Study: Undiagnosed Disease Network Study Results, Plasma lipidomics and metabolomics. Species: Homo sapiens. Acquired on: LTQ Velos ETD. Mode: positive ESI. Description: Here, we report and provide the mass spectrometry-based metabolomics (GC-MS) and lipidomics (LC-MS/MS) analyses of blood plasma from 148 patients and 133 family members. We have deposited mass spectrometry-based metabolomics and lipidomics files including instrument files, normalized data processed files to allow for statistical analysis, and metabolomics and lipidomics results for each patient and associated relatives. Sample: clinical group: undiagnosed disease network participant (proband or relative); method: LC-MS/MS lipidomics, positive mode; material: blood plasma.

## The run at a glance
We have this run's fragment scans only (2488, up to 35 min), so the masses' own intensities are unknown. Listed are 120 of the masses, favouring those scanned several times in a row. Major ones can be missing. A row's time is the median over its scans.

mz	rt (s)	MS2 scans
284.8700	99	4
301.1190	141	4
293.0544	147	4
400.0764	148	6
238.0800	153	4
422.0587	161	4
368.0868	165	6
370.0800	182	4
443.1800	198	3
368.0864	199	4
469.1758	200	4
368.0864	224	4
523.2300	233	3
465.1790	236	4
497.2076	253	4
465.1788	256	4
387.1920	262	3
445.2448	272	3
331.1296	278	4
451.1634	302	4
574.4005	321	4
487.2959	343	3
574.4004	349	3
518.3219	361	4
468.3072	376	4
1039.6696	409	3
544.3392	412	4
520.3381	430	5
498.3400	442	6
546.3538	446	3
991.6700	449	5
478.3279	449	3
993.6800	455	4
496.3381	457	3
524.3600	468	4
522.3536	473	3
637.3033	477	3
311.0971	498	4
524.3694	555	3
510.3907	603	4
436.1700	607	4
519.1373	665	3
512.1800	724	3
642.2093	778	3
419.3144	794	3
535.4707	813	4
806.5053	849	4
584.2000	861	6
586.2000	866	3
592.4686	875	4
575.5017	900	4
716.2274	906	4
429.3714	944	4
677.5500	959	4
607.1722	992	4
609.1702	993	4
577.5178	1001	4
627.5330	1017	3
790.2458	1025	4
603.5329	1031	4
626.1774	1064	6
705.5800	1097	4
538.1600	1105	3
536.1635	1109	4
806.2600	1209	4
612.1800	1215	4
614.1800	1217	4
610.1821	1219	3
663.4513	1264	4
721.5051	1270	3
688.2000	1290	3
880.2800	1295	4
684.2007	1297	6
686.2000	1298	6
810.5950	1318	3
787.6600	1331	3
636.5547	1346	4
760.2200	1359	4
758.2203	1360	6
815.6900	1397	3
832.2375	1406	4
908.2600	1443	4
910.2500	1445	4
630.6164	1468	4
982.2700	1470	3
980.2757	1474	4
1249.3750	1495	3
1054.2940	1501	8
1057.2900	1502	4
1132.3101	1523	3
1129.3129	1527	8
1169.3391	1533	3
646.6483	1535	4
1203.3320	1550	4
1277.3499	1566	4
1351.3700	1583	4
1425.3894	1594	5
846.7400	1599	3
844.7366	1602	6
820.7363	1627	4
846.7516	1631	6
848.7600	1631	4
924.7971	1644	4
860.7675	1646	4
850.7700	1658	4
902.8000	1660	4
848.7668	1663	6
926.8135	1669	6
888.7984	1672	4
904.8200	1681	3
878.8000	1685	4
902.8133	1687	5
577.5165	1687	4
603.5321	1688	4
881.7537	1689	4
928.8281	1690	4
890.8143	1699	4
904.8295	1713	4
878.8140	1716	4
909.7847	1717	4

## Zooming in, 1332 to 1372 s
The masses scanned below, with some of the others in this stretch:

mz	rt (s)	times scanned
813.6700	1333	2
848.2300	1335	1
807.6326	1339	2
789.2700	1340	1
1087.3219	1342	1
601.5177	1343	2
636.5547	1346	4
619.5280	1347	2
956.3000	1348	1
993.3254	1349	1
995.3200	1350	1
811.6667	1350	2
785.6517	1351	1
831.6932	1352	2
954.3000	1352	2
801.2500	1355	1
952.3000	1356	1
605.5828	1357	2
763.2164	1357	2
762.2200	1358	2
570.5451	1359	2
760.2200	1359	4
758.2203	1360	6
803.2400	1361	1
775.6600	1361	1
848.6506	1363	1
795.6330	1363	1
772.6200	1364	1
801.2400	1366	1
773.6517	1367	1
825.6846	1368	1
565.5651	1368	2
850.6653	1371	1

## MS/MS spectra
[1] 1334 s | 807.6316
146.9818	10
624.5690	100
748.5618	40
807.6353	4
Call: Tentatively the lipid SM 40:2;O2 (C45H89N2O6P, [M+Na]+). Estimated probability 0.51.
Annotated peaks: 807.6353: precursor | 748.5618: C42H80NNaO6P+ (C3H9N lost) | 146.9818: C2H5NaO4P+

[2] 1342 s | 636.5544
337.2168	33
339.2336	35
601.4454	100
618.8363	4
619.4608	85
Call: The ion is C39H74NO5+. This scan alone may not settle the call. Much of the strong signal is not assigned to this ion.

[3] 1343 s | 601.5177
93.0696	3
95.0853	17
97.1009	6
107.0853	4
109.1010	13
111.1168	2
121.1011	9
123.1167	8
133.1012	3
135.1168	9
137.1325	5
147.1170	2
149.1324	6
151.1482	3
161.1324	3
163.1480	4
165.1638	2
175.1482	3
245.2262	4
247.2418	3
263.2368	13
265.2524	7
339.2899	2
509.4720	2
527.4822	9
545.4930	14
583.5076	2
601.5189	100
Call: Tentative composition C39H69O4+. Estimated probability 0.85.
Annotated peaks: 601.5189: precursor | 583.5076: C39H67O3+ (H2O lost) | 545.4930: C36H65O3+ (C3H4O lost) | 527.4822: C36H63O2+ (C3H6O2 lost) | 509.4720: C36H61O+ (C3H8O3 lost) | 339.2899: C21H39O3+ | 265.2524: C18H33O+ | 263.2368: C18H31O+ | 247.2418: C18H31+ | 245.2262: C18H29+ | 175.1482: C13H19+ | 165.1638: C12H21+ | 163.1480: C12H19+ | 161.1324: C12H17+ | 151.1482: C11H19+ | 149.1324: C11H17+ | 147.1170: C11H15+ | 137.1325: C10H17+ | 135.1168: C10H15+ | 133.1012: C10H13+ | 123.1167: C9H15+ | 121.1011: C9H13+ | 111.1168: C8H15+ | 109.1010: C8H13+ | 107.0853: C8H11+ | 97.1009: C7H13+ | 95.0853: C7H11+ | 93.0696: C7H9+

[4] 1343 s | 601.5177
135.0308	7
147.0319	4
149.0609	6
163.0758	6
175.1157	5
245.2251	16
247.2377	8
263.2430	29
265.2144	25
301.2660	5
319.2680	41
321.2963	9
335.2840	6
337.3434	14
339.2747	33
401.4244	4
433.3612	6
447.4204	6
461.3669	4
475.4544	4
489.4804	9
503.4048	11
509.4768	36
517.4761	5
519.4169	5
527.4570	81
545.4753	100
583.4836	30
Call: Tentative composition C39H69O4+.

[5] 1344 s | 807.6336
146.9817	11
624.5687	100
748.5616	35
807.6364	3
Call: Tentatively the lipid SM 40:2;O2 (C45H89N2O6P, [M+Na]+). Estimated probability 0.51.
Annotated peaks: 807.6364: precursor | 748.5616: C42H80NNaO6P+ (C3H9N lost) | 146.9817: C2H5NaO4P+

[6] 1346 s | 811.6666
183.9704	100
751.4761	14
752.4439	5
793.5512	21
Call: Tentative composition C47H92N2O6P+. This scan alone may not settle the call. Much of the strong signal is not assigned to this ion.

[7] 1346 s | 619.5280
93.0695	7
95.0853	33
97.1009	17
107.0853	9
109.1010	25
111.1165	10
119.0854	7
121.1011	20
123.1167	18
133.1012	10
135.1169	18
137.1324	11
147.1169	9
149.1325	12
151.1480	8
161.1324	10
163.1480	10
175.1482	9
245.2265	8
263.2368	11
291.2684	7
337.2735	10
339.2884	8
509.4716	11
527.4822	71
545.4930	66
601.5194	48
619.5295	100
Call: Likely formula C39H70O5 ([M+H]+, ion C39H71O5+). Estimated probability 0.85.
Annotated peaks: 619.5295: precursor | 601.5194: C39H69O4+ (H2O lost) | 545.4930: C36H65O3+ (C3H6O2 lost) | 527.4822: C36H63O2+ (C3H8O3 lost) | 509.4716: C36H61O+ | 339.2884: C21H39O3+ | 337.2735: C21H37O3+ | 291.2684: C20H35O+ | 263.2368: C18H31O+ | 245.2265: C18H29+ | 175.1482: C13H19+ | 163.1480: C12H19+ | 161.1324: C12H17+ | 151.1480: C11H19+ | 149.1325: C11H17+ | 147.1169: C11H15+ | 137.1324: C10H17+ | 135.1169: C10H15+ | 133.1012: C10H13+ | 123.1167: C9H15+ | 121.1011: C9H13+ | 119.0854: C9H11+ | 111.1165: C8H15+ | 109.1010: C8H13+ | 107.0853: C8H11+ | 97.1009: C7H13+ | 95.0853: C7H11+ | 93.0695: C7H9+

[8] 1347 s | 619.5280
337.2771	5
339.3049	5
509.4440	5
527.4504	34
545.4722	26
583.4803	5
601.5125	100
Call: The ion is C39H71O5+. This scan alone may not settle the call.

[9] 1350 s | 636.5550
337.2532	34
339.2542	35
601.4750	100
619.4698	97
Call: Elutes with scan 7, and the two masses fit one molecule, C39H70O5, as [M+H]+ there and [M+NH4]+ here. So this ion is probably C39H74NO5+.

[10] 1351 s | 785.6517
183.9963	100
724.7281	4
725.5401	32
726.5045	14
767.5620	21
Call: Tentative composition C45H90N2O6P+. This scan alone may not settle the call.

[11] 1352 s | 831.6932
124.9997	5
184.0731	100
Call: Likely formula C47H95N2O7P ([M+H]+, ion C47H96N2O7P+). Estimated probability 0.82.
Annotated peaks: 184.0731: C5H15NO4P+ | 124.9997: C2H6O4P+

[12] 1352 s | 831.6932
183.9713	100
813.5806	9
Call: Tentative composition C47H96N2O7P+. This scan alone may not settle the call.

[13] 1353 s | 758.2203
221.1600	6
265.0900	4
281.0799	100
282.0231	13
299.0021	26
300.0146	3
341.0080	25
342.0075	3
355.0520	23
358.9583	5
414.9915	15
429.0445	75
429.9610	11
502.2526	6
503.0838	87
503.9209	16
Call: Reads as siloxane background ion. This scan alone may not settle the call. Estimated probability 0.93.

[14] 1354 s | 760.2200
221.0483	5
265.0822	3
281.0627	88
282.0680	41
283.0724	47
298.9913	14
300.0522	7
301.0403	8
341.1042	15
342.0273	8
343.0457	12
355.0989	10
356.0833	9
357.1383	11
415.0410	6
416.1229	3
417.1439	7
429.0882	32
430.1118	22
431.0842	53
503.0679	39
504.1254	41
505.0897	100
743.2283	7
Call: Reads as siloxane background ion. This scan alone may not settle the call. Estimated probability 0.91.

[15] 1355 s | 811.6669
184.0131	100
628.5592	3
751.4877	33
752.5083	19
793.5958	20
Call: Tentatively the lipid SM 42:3;O2 (C47H91N2O6P, [M+H]+). This scan alone may not settle the call. Estimated probability 0.64.

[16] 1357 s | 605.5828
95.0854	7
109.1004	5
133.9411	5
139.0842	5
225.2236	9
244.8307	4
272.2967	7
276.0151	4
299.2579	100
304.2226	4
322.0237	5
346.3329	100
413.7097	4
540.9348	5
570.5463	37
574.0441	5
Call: Reads as inorganic or metal-containing ion. This scan alone may not settle the call. Estimated probability 0.78.

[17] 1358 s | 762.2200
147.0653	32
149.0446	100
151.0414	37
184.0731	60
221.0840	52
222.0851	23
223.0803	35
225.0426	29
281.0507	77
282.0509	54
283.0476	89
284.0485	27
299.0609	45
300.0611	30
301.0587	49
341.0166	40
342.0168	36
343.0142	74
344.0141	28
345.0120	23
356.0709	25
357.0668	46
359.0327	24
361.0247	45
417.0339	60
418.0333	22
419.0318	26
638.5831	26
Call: Fragments with one fitting formula: 149.0446 C5H9O5+, 147.0653 C6H11O4+.

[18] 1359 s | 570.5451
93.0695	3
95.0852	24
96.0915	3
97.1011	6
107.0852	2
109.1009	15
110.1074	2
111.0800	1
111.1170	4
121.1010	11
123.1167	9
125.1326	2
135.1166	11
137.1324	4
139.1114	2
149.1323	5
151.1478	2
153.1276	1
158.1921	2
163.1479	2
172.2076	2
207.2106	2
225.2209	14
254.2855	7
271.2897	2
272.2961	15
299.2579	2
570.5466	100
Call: Fragments with one fitting formula: 163.1479 C12H19+, 153.1276 C10H17O+, 151.1478 C11H19+, 149.1323 C11H17+, 139.1114 C9H15O+, 137.1324 C10H17+, 135.1166 C10H15+, 125.1326 C9H17+, 123.1167 C9H15+, 121.1010 C9H13+, 111.1170 C8H15+, 111.0800 C7H11O+, 109.1009 C8H13+, 107.0852 C8H11+, 97.1011 C7H13+, 95.0852 C7H11+, 93.0695 C7H9+.

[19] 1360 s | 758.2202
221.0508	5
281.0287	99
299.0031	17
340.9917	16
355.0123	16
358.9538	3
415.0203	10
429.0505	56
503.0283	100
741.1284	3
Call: Reads as siloxane background ion. This scan alone may not settle the call. Estimated probability 0.93.

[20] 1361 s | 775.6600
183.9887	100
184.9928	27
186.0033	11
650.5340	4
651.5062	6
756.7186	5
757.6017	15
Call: Tentative composition C44H90N2O6P+. What was isolated is the M+2 isotope of that ion. Estimated probability 0.51.

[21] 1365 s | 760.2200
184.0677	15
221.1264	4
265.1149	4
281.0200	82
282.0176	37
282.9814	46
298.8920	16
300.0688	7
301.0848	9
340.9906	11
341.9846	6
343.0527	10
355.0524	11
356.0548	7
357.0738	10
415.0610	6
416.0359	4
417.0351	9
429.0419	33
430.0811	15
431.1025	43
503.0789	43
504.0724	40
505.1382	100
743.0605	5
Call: Reads as siloxane background ion. This scan alone may not settle the call. Estimated probability 0.93.

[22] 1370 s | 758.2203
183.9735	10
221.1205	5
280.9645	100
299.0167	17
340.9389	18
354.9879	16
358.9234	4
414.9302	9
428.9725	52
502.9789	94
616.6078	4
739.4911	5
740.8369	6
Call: Reads as siloxane background ion. This scan alone may not settle the call. Estimated probability 0.93.

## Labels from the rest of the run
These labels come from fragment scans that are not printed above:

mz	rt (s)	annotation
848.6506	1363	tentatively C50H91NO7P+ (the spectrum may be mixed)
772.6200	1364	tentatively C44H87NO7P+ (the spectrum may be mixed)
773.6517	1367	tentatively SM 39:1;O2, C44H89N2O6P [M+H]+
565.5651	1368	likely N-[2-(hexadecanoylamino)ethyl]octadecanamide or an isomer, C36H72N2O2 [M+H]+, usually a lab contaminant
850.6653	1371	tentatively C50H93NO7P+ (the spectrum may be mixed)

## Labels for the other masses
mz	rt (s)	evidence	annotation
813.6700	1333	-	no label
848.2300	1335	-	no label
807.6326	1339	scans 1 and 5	tentatively SM 40:2;O2, C45H89N2O6P [M+Na]+
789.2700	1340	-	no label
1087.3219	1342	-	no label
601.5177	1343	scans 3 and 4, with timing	probably [M+H-H2O]+ of the molecule that gives 619.5280 (C39H70O5)
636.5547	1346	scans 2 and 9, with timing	probably [M+NH4]+ of the molecule that gives 619.5280 (C39H70O5)
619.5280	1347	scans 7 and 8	probably C39H70O5 [M+H]+
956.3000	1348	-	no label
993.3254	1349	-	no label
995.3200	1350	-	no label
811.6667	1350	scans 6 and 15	tentatively SM 42:3;O2, C47H91N2O6P [M+H]+
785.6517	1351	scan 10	tentatively C45H90N2O6P+
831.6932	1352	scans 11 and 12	probably C47H95N2O7P [M+H]+
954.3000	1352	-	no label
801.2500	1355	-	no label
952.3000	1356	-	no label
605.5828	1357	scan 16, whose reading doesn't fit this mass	no label
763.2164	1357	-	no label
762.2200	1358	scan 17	no label
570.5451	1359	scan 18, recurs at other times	no label (perhaps background, or a peak's tail)
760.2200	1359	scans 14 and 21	probably a siloxane background ion
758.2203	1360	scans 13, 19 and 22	probably a siloxane background ion
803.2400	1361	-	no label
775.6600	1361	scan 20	perhaps an isotope peak of C44H90N2O6P+
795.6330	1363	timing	probably [M+Na]+ of the molecule that gives 773.6517 (tentatively SM 39:1;O2)
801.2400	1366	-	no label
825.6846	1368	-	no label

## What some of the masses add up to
- At 1347 s, 3 masses probably come from one molecule, C39H70O5: 619.5280 [M+H]+, 636.5547 [M+NH4]+ and 601.5177 [M+H-H2O]+.
- At 1367 s, 2 masses probably come from one molecule, tentatively SM 39:1;O2 (C44H89N2O6P): 773.6517 [M+H]+ and 795.6330 [M+Na]+.